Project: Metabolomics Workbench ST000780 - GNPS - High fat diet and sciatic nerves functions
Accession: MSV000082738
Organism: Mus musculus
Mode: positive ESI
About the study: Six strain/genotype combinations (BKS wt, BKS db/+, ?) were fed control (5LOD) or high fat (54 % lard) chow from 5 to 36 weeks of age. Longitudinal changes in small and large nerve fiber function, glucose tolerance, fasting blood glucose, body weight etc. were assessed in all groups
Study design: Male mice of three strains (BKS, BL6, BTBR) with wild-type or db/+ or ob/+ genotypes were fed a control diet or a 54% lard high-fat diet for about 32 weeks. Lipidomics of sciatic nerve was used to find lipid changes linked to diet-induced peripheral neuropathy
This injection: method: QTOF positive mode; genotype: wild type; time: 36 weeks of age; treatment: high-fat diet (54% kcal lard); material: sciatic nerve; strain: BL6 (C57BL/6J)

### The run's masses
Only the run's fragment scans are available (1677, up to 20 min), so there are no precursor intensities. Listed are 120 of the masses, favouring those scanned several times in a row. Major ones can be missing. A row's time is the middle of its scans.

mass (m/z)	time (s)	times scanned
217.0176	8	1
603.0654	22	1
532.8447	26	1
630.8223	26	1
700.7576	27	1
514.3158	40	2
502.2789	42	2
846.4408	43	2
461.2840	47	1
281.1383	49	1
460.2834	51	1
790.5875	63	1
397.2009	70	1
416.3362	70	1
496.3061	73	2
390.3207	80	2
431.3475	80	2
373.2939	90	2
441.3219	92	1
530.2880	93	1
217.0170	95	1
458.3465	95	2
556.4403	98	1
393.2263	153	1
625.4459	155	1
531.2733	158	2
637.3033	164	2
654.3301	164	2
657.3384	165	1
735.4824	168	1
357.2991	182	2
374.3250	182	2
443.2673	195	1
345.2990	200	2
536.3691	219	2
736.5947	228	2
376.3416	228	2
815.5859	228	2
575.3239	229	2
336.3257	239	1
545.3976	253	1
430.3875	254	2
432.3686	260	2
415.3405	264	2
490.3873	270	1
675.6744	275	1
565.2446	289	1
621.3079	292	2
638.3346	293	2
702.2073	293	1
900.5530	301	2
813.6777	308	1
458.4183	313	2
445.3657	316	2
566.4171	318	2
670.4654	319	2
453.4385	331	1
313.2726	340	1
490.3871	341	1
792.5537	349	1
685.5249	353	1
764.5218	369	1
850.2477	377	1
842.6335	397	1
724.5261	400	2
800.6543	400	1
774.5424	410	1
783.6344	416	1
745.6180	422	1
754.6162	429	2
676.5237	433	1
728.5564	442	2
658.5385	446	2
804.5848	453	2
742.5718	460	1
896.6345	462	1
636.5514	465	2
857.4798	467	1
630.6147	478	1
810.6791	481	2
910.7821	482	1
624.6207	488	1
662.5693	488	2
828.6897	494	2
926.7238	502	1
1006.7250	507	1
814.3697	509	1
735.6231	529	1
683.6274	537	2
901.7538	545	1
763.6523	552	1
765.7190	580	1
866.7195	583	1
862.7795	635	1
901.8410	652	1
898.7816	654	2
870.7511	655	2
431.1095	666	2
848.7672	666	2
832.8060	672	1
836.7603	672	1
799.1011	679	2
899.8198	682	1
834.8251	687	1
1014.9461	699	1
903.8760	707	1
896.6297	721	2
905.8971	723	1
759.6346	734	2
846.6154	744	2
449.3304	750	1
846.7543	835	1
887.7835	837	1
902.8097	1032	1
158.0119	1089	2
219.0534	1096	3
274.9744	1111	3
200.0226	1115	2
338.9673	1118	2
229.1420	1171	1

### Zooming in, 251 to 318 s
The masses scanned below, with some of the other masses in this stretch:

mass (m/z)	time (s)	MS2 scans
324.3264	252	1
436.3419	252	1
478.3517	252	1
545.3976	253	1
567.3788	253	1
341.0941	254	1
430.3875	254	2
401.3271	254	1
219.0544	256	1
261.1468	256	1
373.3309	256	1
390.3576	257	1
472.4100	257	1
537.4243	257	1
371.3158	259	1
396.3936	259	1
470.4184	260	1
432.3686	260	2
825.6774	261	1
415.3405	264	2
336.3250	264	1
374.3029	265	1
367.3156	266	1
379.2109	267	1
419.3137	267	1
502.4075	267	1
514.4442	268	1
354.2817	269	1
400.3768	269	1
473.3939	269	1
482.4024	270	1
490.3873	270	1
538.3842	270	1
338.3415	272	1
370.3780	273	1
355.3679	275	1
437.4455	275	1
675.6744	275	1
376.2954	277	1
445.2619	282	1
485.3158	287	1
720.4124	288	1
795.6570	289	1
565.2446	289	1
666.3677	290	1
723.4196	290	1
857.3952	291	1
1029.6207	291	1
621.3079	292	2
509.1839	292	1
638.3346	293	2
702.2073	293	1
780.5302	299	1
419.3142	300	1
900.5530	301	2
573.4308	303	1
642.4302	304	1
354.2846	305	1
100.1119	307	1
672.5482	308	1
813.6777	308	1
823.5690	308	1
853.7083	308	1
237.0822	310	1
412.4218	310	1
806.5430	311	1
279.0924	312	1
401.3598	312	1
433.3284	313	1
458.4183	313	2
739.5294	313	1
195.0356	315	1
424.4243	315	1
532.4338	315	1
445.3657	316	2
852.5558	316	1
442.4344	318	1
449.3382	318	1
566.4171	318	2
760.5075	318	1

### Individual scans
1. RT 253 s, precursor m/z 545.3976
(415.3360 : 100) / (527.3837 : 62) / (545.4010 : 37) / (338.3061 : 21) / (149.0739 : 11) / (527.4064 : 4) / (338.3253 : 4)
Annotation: Likely formula C29H56N2O5S ([M+H]+, ion C29H57N2O5S+).
Fragment ions: 149.0739 C5H13N2OS+ | 338.3061 C21H40NO2+ | 545.4010 C29H57N2O5S+ (precursor)
Candidates for C29H56N2O5S [M+H]+, with the chance of each: CCCCCCCCCCCCCCCCCC(=O)SCCNC(=O)CCNC(=O)C(O)C(C)(C)CO (in silico), p=17% | other, p=83%

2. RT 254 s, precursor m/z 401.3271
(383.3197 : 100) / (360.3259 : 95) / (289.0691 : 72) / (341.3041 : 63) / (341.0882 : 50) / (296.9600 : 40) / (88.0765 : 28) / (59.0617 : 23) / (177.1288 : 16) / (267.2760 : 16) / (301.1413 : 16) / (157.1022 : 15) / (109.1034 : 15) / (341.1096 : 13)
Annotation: Tentative composition C23H45O5+. A better scan would help confirm this.

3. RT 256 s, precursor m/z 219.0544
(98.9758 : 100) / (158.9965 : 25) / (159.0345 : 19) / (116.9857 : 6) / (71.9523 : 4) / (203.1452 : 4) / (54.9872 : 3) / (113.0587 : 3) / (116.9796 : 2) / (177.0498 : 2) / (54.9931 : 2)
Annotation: Reads as metal adduct ion.

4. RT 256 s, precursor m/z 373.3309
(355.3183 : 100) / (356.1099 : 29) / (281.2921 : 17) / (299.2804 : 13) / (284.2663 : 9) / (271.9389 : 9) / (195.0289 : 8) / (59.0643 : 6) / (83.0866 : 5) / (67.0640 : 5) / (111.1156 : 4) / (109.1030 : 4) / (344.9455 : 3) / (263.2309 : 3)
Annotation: Tentative composition C22H45O4+. A better scan would help confirm this.

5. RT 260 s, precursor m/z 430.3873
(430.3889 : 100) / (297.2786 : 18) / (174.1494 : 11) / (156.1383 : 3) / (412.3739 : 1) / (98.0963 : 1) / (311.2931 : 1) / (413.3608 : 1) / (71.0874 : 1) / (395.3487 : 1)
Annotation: Likely formula C25H51NO4 ([M+H]+, ion C25H52NO4+).
Fragment ions: 98.0963 C6H12N+ | 156.1383 C9H18NO+ | 174.1494 C9H20NO2+ | 297.2786 C19H37O2+ | 311.2931 C20H39O2+ | 413.3608 C25H49O4+ | 430.3889 C25H52NO4+ (precursor)
Candidates for C25H51NO4 [M+H]+, with the chance of each: CCCCCCCCCCCCCCCC(=O)OC(C)CN(CC(C)O)CC(C)O (in silico), p=17% | other, p=83%

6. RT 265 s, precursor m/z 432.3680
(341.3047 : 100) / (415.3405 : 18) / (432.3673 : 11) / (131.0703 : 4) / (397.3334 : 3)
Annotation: Likely formula C24H46O5 ([M+NH4]+, ion C24H50NO5+).
Fragment ions: 131.0703 C6H11O3+ | 341.3047 C21H41O3+ | 415.3405 C24H47O5+ | 432.3673 C24H50NO5+ (precursor)

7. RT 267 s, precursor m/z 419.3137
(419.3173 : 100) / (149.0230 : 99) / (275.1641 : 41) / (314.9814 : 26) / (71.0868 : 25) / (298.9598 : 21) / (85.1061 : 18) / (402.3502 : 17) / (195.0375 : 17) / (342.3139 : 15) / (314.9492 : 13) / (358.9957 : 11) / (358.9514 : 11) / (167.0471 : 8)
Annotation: Ion formula C26H43O4+; adduct and structure open.
Fragment ions: 71.0868 C5H11+ | 149.0230 C8H5O3+ | 275.1641 C17H23O3+ | 419.3173 C26H43O4+ (precursor)
Candidates for C26H42O4 [M+H]+, with the chance of each: Diisononyl phthalate, CC(C)CCCCCCOC(=O)c1ccccc1C(=O)OCCCCCCC(C)C, p=7% | bis(3,4,5-trimethylhexyl) benzene-1,2-dicarboxylate, CC(C)C(C)C(C)CCOC(=O)c1ccccc1C(=O)OCCC(C)C(C)C(C)C, p=3% | other, p=90%

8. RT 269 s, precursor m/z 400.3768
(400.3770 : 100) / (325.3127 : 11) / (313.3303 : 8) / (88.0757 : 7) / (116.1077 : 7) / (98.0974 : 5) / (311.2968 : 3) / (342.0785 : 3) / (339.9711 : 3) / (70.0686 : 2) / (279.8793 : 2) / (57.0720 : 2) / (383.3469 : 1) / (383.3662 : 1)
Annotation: Ion formula C24H50NO3+; adduct and structure open.
Fragment ions: 88.0757 C4H10NO+ | 98.0974 C6H12N+ | 116.1077 C6H14NO+ | 311.2968 C20H39O2+ | 325.3127 C21H41O2+ | 400.3770 C24H50NO3+ (precursor)

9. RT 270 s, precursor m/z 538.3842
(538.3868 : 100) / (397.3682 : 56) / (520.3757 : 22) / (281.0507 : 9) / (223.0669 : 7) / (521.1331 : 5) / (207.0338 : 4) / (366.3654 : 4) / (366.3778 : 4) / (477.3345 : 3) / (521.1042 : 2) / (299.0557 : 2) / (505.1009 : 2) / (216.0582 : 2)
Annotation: Fragments are those of a lysophosphatidylethanolamine. Mass fits LPE 22:0, C27H56NO7P, as [M+H]+.
Fragment ions: 397.3682 C25H49O3+ | 477.3345 C25H50O6P+ | 520.3757 C27H55NO6P+ | 538.3868 C27H57NO7P+ (precursor)

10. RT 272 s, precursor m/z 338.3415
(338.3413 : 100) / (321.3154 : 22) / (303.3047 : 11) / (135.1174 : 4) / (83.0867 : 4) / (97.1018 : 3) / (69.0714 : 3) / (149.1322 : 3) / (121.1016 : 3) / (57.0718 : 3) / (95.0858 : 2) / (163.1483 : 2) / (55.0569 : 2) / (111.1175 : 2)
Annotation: Ion formula C22H44NO+; adduct and structure open. Class: Fatty Acyls.
Fragment ions: 83.0867 C6H11+ | 95.0858 C7H11+ | 97.1018 C7H13+ | 111.1175 C8H15+ | 121.1016 C9H13+ | 135.1174 C10H15+ | 149.1322 C11H17+ | 163.1483 C12H19+ | 303.3047 C22H39+ | 321.3154 C22H41O+ | 338.3413 C22H44NO+ (precursor)

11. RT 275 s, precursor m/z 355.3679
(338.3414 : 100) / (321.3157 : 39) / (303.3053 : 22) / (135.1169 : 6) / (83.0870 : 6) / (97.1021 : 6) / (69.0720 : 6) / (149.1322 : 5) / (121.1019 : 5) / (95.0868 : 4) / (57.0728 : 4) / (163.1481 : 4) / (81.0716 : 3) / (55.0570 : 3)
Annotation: Tentative composition C22H47N2O+.
Fragment ions: 83.0870 C6H11+ | 97.1021 C7H13+ | 121.1019 C9H13+ | 135.1169 C10H15+ | 149.1322 C11H17+ | 338.3414 C22H44NO+

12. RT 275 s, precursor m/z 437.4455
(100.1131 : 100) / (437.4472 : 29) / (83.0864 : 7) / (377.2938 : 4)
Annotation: Likely formula C28H56N2O ([M+H]+, ion C28H57N2O+).
Fragment ions: 83.0864 C6H11+ | 100.1131 C6H14N+ | 437.4472 C28H57N2O+ (precursor)

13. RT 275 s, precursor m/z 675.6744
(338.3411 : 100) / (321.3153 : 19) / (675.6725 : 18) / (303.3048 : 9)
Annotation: Ion formula C44H87N2O2+; adduct and structure open.
Fragment ions: 303.3048 C22H39+ | 321.3153 C22H41O+ | 338.3411 C22H44NO+ | 675.6725 C44H87N2O2+ (precursor)

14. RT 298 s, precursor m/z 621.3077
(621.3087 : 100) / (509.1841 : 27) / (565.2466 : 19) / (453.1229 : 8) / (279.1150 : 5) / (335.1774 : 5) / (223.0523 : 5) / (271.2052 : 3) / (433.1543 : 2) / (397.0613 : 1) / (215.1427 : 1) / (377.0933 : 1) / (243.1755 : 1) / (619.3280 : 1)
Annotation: Likely formula C33H50O7P2 ([M+H]+, ion C33H51O7P2+).
Fragment ions: 215.1427 C15H19O+ | 223.0523 C11H12O3P+ | 271.2052 C19H27O+ | 397.0613 C17H19O7P2+ | 433.1543 C19H31O7P2+ | 453.1229 C21H27O7P2+ | 509.1841 C25H35O7P2+ | 565.2466 C29H43O7P2+ | 621.3087 C33H51O7P2+ (precursor)

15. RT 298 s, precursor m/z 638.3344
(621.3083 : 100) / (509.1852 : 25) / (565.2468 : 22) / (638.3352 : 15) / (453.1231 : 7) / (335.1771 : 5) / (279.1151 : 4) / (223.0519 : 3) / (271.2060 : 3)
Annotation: Elutes with scan 14, and together they fit one molecule, C33H50O7P2, as [M+H]+ there and [M+NH4]+ here. So this ion is probably C33H54NO7P2+.
Fragment ions: 453.1231 C21H27O7P2+ | 509.1852 C25H35O7P2+ | 565.2468 C29H43O7P2+ | 621.3083 C33H51O7P2+ | 638.3352 C33H54NO7P2+ (precursor)
Candidates for C33H50O7P2 [M+NH4]+, with the chance of each: CC(C)(C)c1ccc(OP2OCC3(CO2)COP(=O)(Oc2ccc(C(C)(C)C)cc2C(C)(C)C)OC3)c(C(C)(C)C)c1, p=39% | other, p=61%

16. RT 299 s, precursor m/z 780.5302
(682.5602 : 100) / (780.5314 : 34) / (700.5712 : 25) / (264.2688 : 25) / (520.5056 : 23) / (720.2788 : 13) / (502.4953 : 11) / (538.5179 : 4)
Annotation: Likely formula C40H77NO11S ([M+H]+, ion C40H78NO11S+). Class: Sphingolipids.
Fragment ions: 264.2688 C18H34N+ | 682.5602 C40H76NO7+ | 700.5712 C40H78NO8+ | 780.5314 C40H78NO11S+ (precursor)

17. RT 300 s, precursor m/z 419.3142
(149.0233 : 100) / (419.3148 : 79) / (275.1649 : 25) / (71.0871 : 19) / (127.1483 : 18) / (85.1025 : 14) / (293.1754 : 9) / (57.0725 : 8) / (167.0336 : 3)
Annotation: [M+H]+ of C26H42O4; probably Diisononyl phthalate, CC(C)CCCCCCOC(=O)c1ccccc1C(=O)OCCCCCCC(C)C or a near isomer.
Fragment ions: 85.1025 C6H13+ | 127.1483 C9H19+ | 149.0233 C8H5O3+ | 275.1649 C17H23O3+ | 293.1754 C17H25O4+ | 419.3148 C26H43O4+ (precursor)

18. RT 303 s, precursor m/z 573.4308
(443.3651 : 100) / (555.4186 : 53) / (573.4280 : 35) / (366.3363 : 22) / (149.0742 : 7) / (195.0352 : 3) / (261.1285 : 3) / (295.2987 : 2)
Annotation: Likely formula C31H60N2O5S ([M+H]+, ion C31H61N2O5S+).
Fragment ions: 149.0742 C5H13N2OS+ | 366.3363 C23H44NO2+ | 555.4186 C31H59N2O4S+ | 573.4280 C31H61N2O5S+ (precursor)
Candidates for C31H60N2O5S [M+H]+, with the chance of each: CCCCCCCCCCCCCCCCCCCC(=O)SCCNC(=O)CCNC(=O)C(O)C(C)(C)CO (in silico), p=21% | other, p=79%

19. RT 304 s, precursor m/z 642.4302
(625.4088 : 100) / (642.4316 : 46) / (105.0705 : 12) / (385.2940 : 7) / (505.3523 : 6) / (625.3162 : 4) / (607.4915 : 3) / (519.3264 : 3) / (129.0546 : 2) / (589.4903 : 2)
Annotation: Tentative composition C38H60NO7+.
Fragment ions: 105.0705 C8H9+ | 385.2940 C22H41O5+ | 505.3523 C30H49O6+ | 625.4088 C38H57O7+ | 642.4316 C38H60NO7+ (precursor)
Candidates for C38H56O7 [M+NH4]+, with the chance of each: CCCCCCCCCCCCCCCC(=O)OCC(O)C1OC(c2ccc(C)cc2)OC2COC(c3ccc(C)cc3)OC21 (in silico), p=10% | other, p=90%

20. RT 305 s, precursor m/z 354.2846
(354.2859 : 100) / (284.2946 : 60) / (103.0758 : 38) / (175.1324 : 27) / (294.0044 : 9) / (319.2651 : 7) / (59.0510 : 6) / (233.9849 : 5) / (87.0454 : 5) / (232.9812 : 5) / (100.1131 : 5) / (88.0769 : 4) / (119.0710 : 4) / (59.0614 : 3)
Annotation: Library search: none. Candidate ion formulas, none certain: C18H36N5O2+ 0.14. By mass alone: 119.0710 C5H11O3+, 100.1131 C6H14N+, 88.0769 C4H10NO+, 87.0454 C4H7O2+, 59.0614 C2H7N2+.

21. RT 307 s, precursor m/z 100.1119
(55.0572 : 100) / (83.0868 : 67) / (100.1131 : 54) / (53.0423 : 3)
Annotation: Ion formula C6H14N+; adduct and structure open.

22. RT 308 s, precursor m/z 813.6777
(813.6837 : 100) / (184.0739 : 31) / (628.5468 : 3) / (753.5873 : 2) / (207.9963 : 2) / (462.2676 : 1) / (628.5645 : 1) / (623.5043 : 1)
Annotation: Fragments are those of a sphingomyelin. Mass fits SM 42:2;O2, C47H93N2O6P, as [M+H]+.
Fragment ions: 184.0739 C5H15NO4P+ | 628.5468 C37H75NO4P+ | 813.6837 C47H94N2O6P+ (precursor)

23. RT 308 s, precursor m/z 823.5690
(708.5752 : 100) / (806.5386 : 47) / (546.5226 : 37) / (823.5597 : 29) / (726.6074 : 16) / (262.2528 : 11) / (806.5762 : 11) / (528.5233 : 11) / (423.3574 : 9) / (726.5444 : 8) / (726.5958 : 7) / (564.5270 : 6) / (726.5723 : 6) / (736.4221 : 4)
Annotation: A weak lead: SHexCer 36:2;O2, C42H79NO11S, [M+NH4]+.
Fragment ions: 262.2528 C18H32N+ | 423.3574 C25H47N2O3+ | 546.5226 C36H68NO2+ | 726.5723 C38H80NO11+

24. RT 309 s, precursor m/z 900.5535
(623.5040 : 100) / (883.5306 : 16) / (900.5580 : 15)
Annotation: Likely formula C47H79O13P ([M+NH4]+, ion C47H83NO13P+).
Fragment ions: 883.5306 C47H80O13P+ | 900.5580 C47H83NO13P+ (precursor)

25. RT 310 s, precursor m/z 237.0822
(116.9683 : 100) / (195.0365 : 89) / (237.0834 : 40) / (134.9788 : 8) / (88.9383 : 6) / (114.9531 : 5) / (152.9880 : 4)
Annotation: Reads as inorganic or metal-containing ion.

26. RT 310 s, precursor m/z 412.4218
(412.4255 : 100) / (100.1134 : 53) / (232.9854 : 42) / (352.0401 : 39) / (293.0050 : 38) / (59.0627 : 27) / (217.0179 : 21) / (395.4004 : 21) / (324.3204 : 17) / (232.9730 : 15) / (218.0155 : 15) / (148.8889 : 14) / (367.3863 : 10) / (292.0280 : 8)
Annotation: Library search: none. No formula scored well. By mass alone: 100.1134 C6H14N+.

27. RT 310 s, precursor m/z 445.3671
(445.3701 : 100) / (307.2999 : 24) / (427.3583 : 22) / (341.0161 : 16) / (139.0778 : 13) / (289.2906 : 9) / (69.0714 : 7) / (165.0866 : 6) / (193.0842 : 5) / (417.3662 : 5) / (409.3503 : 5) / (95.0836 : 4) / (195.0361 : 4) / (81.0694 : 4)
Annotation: Tentative composition C29H49O3+. A better scan would help confirm this.

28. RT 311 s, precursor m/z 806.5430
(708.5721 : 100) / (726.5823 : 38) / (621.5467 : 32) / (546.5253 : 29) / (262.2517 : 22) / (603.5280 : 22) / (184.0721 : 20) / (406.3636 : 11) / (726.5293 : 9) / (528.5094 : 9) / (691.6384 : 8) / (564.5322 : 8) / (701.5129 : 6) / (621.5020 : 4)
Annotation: Appears at about the same time as scan 23, and together they fit one molecule, C42H79NO11S, as [M+NH4]+ there and [M+H]+ here. That would make the ion C42H80NO11S+.

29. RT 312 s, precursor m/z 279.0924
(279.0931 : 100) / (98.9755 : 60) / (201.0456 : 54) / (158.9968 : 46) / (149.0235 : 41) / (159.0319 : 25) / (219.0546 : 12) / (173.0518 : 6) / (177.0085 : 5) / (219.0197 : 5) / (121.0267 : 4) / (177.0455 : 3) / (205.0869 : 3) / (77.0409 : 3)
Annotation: Ion formula C18H16OP+; adduct and structure open. Much of the strong signal is not assigned to this ion.

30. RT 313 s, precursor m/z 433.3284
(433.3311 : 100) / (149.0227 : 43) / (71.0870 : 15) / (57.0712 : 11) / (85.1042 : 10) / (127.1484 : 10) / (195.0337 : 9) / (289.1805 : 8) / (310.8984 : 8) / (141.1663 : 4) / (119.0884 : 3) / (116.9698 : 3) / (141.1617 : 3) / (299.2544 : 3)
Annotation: Likely formula C27H44O4 ([M+H]+, ion C27H45O4+). A better scan would help confirm this.
Fragment ions: 57.0712 C4H9+ | 71.0870 C5H11+ | 127.1484 C9H19+ | 149.0227 C8H5O3+ | 289.1805 C18H25O3+ | 433.3311 C27H45O4+ (precursor)
Candidates for C27H44O4 [M+H]+, with the chance of each: 2-O-decyl 1-O-nonyl benzene-1,2-dicarboxylate, CCCCCCCCCCOC(=O)c1ccccc1C(=O)OCCCCCCCCC, p=6% | C=CC(C)(C)OC(=O)C(C)C1CCC2C3C(O)CC4CC(O)CCC4(C)C3CCC12C, p=4% | other, p=90%

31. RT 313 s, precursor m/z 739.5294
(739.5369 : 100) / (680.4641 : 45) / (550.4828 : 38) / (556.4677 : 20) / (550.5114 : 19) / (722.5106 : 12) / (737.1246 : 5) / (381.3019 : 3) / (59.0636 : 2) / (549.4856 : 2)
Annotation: Likely formula C39H77N2O7P ([M+Na]+, ion C39H77N2NaO7P+).
Fragment ions: 680.4641 C36H68NNaO7P+ | 722.5106 C39H74NNaO7P+ | 739.5369 C39H77N2NaO7P+ (precursor)

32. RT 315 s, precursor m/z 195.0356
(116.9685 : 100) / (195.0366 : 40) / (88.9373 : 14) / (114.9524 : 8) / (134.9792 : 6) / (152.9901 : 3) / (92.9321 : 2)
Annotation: Reads as inorganic or metal-containing ion.

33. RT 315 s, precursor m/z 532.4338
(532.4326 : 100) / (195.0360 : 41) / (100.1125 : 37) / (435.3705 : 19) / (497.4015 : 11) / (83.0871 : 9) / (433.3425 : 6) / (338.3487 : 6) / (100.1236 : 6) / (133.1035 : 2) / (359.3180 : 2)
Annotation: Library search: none. No formula scored well. Neutral losses: H2O + NH3 to 497.4015. By mass alone: 100.1125 C6H14N+.

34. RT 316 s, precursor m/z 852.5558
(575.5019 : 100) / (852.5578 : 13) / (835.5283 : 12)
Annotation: Likely formula C43H79O13P ([M+NH4]+, ion C43H83NO13P+). Class: Glycerophospholipids. A better scan would help confirm this.
Fragment ions: 575.5019 C37H67O4+ | 852.5578 C43H83NO13P+ (precursor)

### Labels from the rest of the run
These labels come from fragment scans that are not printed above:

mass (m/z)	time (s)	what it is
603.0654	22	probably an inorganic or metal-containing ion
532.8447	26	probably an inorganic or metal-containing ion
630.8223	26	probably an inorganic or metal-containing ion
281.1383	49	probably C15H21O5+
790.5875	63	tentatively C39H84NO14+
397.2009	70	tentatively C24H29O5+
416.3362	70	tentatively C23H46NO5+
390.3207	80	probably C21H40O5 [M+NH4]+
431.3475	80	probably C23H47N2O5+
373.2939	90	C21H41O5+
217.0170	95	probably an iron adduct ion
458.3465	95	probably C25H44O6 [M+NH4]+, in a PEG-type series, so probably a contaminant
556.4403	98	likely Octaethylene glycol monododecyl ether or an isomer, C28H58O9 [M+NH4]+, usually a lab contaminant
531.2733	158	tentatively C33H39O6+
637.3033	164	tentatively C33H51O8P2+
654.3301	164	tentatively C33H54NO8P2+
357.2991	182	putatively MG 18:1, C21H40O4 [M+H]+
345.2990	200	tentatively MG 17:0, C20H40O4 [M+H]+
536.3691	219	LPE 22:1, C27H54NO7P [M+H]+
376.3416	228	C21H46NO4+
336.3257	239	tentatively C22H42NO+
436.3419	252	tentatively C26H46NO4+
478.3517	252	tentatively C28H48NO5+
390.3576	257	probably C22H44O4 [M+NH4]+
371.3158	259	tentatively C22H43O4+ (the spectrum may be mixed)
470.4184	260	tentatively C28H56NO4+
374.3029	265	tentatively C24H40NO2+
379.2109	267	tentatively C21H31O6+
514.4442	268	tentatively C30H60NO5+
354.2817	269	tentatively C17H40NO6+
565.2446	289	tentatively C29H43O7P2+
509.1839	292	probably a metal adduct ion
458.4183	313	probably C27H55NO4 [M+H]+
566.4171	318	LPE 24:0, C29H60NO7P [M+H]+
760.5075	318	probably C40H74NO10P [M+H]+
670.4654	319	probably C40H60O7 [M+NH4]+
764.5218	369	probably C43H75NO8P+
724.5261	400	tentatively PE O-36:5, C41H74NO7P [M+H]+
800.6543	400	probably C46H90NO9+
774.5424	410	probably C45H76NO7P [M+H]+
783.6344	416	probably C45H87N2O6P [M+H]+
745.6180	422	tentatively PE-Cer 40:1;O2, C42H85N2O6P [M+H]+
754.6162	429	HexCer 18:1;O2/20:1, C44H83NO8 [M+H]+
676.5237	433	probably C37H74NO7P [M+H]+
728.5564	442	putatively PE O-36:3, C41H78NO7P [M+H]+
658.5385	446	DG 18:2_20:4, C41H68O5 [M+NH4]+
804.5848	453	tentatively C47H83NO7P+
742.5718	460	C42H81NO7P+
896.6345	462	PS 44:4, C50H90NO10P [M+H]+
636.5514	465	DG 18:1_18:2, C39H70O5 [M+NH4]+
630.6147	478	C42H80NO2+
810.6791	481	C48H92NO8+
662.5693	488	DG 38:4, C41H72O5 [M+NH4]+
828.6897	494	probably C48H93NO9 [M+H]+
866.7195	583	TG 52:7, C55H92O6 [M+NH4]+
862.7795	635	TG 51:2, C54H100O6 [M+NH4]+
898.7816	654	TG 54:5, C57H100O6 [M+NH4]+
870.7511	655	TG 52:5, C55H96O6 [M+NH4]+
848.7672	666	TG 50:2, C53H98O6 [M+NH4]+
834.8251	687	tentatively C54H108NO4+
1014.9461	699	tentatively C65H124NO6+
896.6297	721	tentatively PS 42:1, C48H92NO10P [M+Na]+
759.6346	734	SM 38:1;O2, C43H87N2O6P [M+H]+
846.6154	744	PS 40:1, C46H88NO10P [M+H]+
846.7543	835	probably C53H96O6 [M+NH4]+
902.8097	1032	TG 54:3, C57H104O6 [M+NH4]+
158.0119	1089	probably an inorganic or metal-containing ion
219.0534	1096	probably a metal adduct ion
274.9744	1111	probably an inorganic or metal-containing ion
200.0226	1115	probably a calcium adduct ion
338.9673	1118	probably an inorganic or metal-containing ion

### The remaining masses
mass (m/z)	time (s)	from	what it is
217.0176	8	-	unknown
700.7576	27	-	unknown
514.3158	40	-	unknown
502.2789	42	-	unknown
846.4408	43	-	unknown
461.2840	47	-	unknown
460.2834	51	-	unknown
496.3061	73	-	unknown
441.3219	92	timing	probably [M+H]+ of the molecule that gives 458.3465 (C25H44O6), in a PEG-type series, so probably a contaminant
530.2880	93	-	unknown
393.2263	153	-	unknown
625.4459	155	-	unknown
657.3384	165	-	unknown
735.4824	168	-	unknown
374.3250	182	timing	probably [M+NH4]+ of the molecule that gives 357.2991 (putatively MG 18:1)
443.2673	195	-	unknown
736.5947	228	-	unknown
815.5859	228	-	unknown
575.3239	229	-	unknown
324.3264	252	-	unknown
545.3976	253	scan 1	probably C29H56N2O5S [M+H]+
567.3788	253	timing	probably [M+Na]+ of the molecule that gives 545.3976 (C29H56N2O5S)
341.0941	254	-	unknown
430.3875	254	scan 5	probably C25H51NO4 [M+H]+
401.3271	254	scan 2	tentatively C23H45O5+
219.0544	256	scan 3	probably a metal adduct ion
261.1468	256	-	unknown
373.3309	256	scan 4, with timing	probably [M+H]+ of the molecule that gives 390.3576 (C22H44O4)
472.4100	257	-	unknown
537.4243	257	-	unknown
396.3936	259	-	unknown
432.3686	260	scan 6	probably C24H46O5 [M+NH4]+
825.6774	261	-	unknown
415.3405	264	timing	probably [M+H]+ of the molecule that gives 432.3686 (C24H46O5)
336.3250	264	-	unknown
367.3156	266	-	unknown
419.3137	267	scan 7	C26H43O4+
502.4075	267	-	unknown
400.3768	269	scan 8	C24H50NO3+
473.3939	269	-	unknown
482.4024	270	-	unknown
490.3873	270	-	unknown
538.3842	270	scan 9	LPE 22:0, C27H56NO7P [M+H]+
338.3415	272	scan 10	C22H44NO+
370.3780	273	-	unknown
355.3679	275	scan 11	tentatively C22H47N2O+
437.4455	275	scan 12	probably C28H56N2O [M+H]+
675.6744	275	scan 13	C44H87N2O2+
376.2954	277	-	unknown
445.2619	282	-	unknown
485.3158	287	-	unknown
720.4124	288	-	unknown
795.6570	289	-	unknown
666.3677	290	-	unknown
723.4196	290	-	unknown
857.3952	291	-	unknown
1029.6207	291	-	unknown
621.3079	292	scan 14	probably C33H50O7P2 [M+H]+
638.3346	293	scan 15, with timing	probably [M+NH4]+ of the molecule that gives 621.3079 (C33H50O7P2)
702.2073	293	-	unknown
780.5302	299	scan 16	probably C40H77NO11S [M+H]+
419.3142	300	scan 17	likely Diisononyl phthalate or an isomer, C26H42O4 [M+H]+, usually a lab contaminant
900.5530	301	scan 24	probably C47H79O13P [M+NH4]+
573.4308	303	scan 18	probably C31H60N2O5S [M+H]+
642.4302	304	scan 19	tentatively C38H60NO7+
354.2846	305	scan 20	unknown
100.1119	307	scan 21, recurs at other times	probably C6H14N+ (perhaps background, or a peak's tail)
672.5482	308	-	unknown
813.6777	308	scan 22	SM 42:2;O2, C47H93N2O6P [M+H]+
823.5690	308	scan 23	tentatively SHexCer 36:2;O2, C42H79NO11S [M+NH4]+
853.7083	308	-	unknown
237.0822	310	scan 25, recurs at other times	probably an inorganic or metal-containing ion (perhaps background, or a peak's tail)
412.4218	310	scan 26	unknown
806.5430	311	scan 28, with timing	probably [M+H]+ of the molecule that gives 823.5690 (tentatively SHexCer 36:2;O2)
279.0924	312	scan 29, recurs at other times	probably C18H16OP+ (the spectrum may be mixed) (perhaps background, or a peak's tail)
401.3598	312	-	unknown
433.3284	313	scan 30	probably C27H44O4 [M+H]+
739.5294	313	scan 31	probably C39H77N2O7P [M+Na]+
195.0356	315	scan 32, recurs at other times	probably an inorganic or metal-containing ion (perhaps background, or a peak's tail)
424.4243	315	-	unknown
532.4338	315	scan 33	unknown
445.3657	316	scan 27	tentatively C29H49O3+
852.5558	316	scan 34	probably C43H79O13P [M+NH4]+
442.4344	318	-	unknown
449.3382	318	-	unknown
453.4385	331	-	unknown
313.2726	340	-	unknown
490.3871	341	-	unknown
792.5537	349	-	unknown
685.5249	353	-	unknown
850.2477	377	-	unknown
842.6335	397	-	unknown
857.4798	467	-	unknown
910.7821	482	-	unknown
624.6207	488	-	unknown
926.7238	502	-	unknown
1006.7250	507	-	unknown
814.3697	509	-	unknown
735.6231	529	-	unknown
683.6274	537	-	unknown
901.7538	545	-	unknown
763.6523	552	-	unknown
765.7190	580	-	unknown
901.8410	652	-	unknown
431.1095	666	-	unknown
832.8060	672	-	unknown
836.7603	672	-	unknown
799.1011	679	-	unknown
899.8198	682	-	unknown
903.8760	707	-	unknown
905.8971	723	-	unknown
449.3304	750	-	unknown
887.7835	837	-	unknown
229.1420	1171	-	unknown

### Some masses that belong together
- At 95 s, 2 masses probably come from one molecule, C25H44O6, in a PEG-type series, so probably a contaminant: 458.3465 [M+NH4]+ and 441.3219 [M+H]+.
- At 182 s, 2 masses probably come from one molecule, putatively MG 18:1 (C21H40O4): 357.2991 [M+H]+ and 374.3250 [M+NH4]+.
- At 253 s, 2 masses probably come from one molecule, C29H56N2O5S: 545.3976 [M+H]+ and 567.3788 [M+Na]+.
- At 257 s, 2 masses probably come from one molecule, C22H44O4: 390.3576 [M+NH4]+ and 373.3309 [M+H]+.
- At 260 s, 2 masses probably come from one molecule, C24H46O5: 432.3686 [M+NH4]+ and 415.3405 [M+H]+.
- At 292 s, 2 masses probably come from one molecule, C33H50O7P2: 621.3079 [M+H]+ and 638.3346 [M+NH4]+.
- At 308 s, 2 masses probably come from one molecule, tentatively SHexCer 36:2;O2 (C42H79NO11S): 823.5690 [M+NH4]+ and 806.5430 [M+H]+.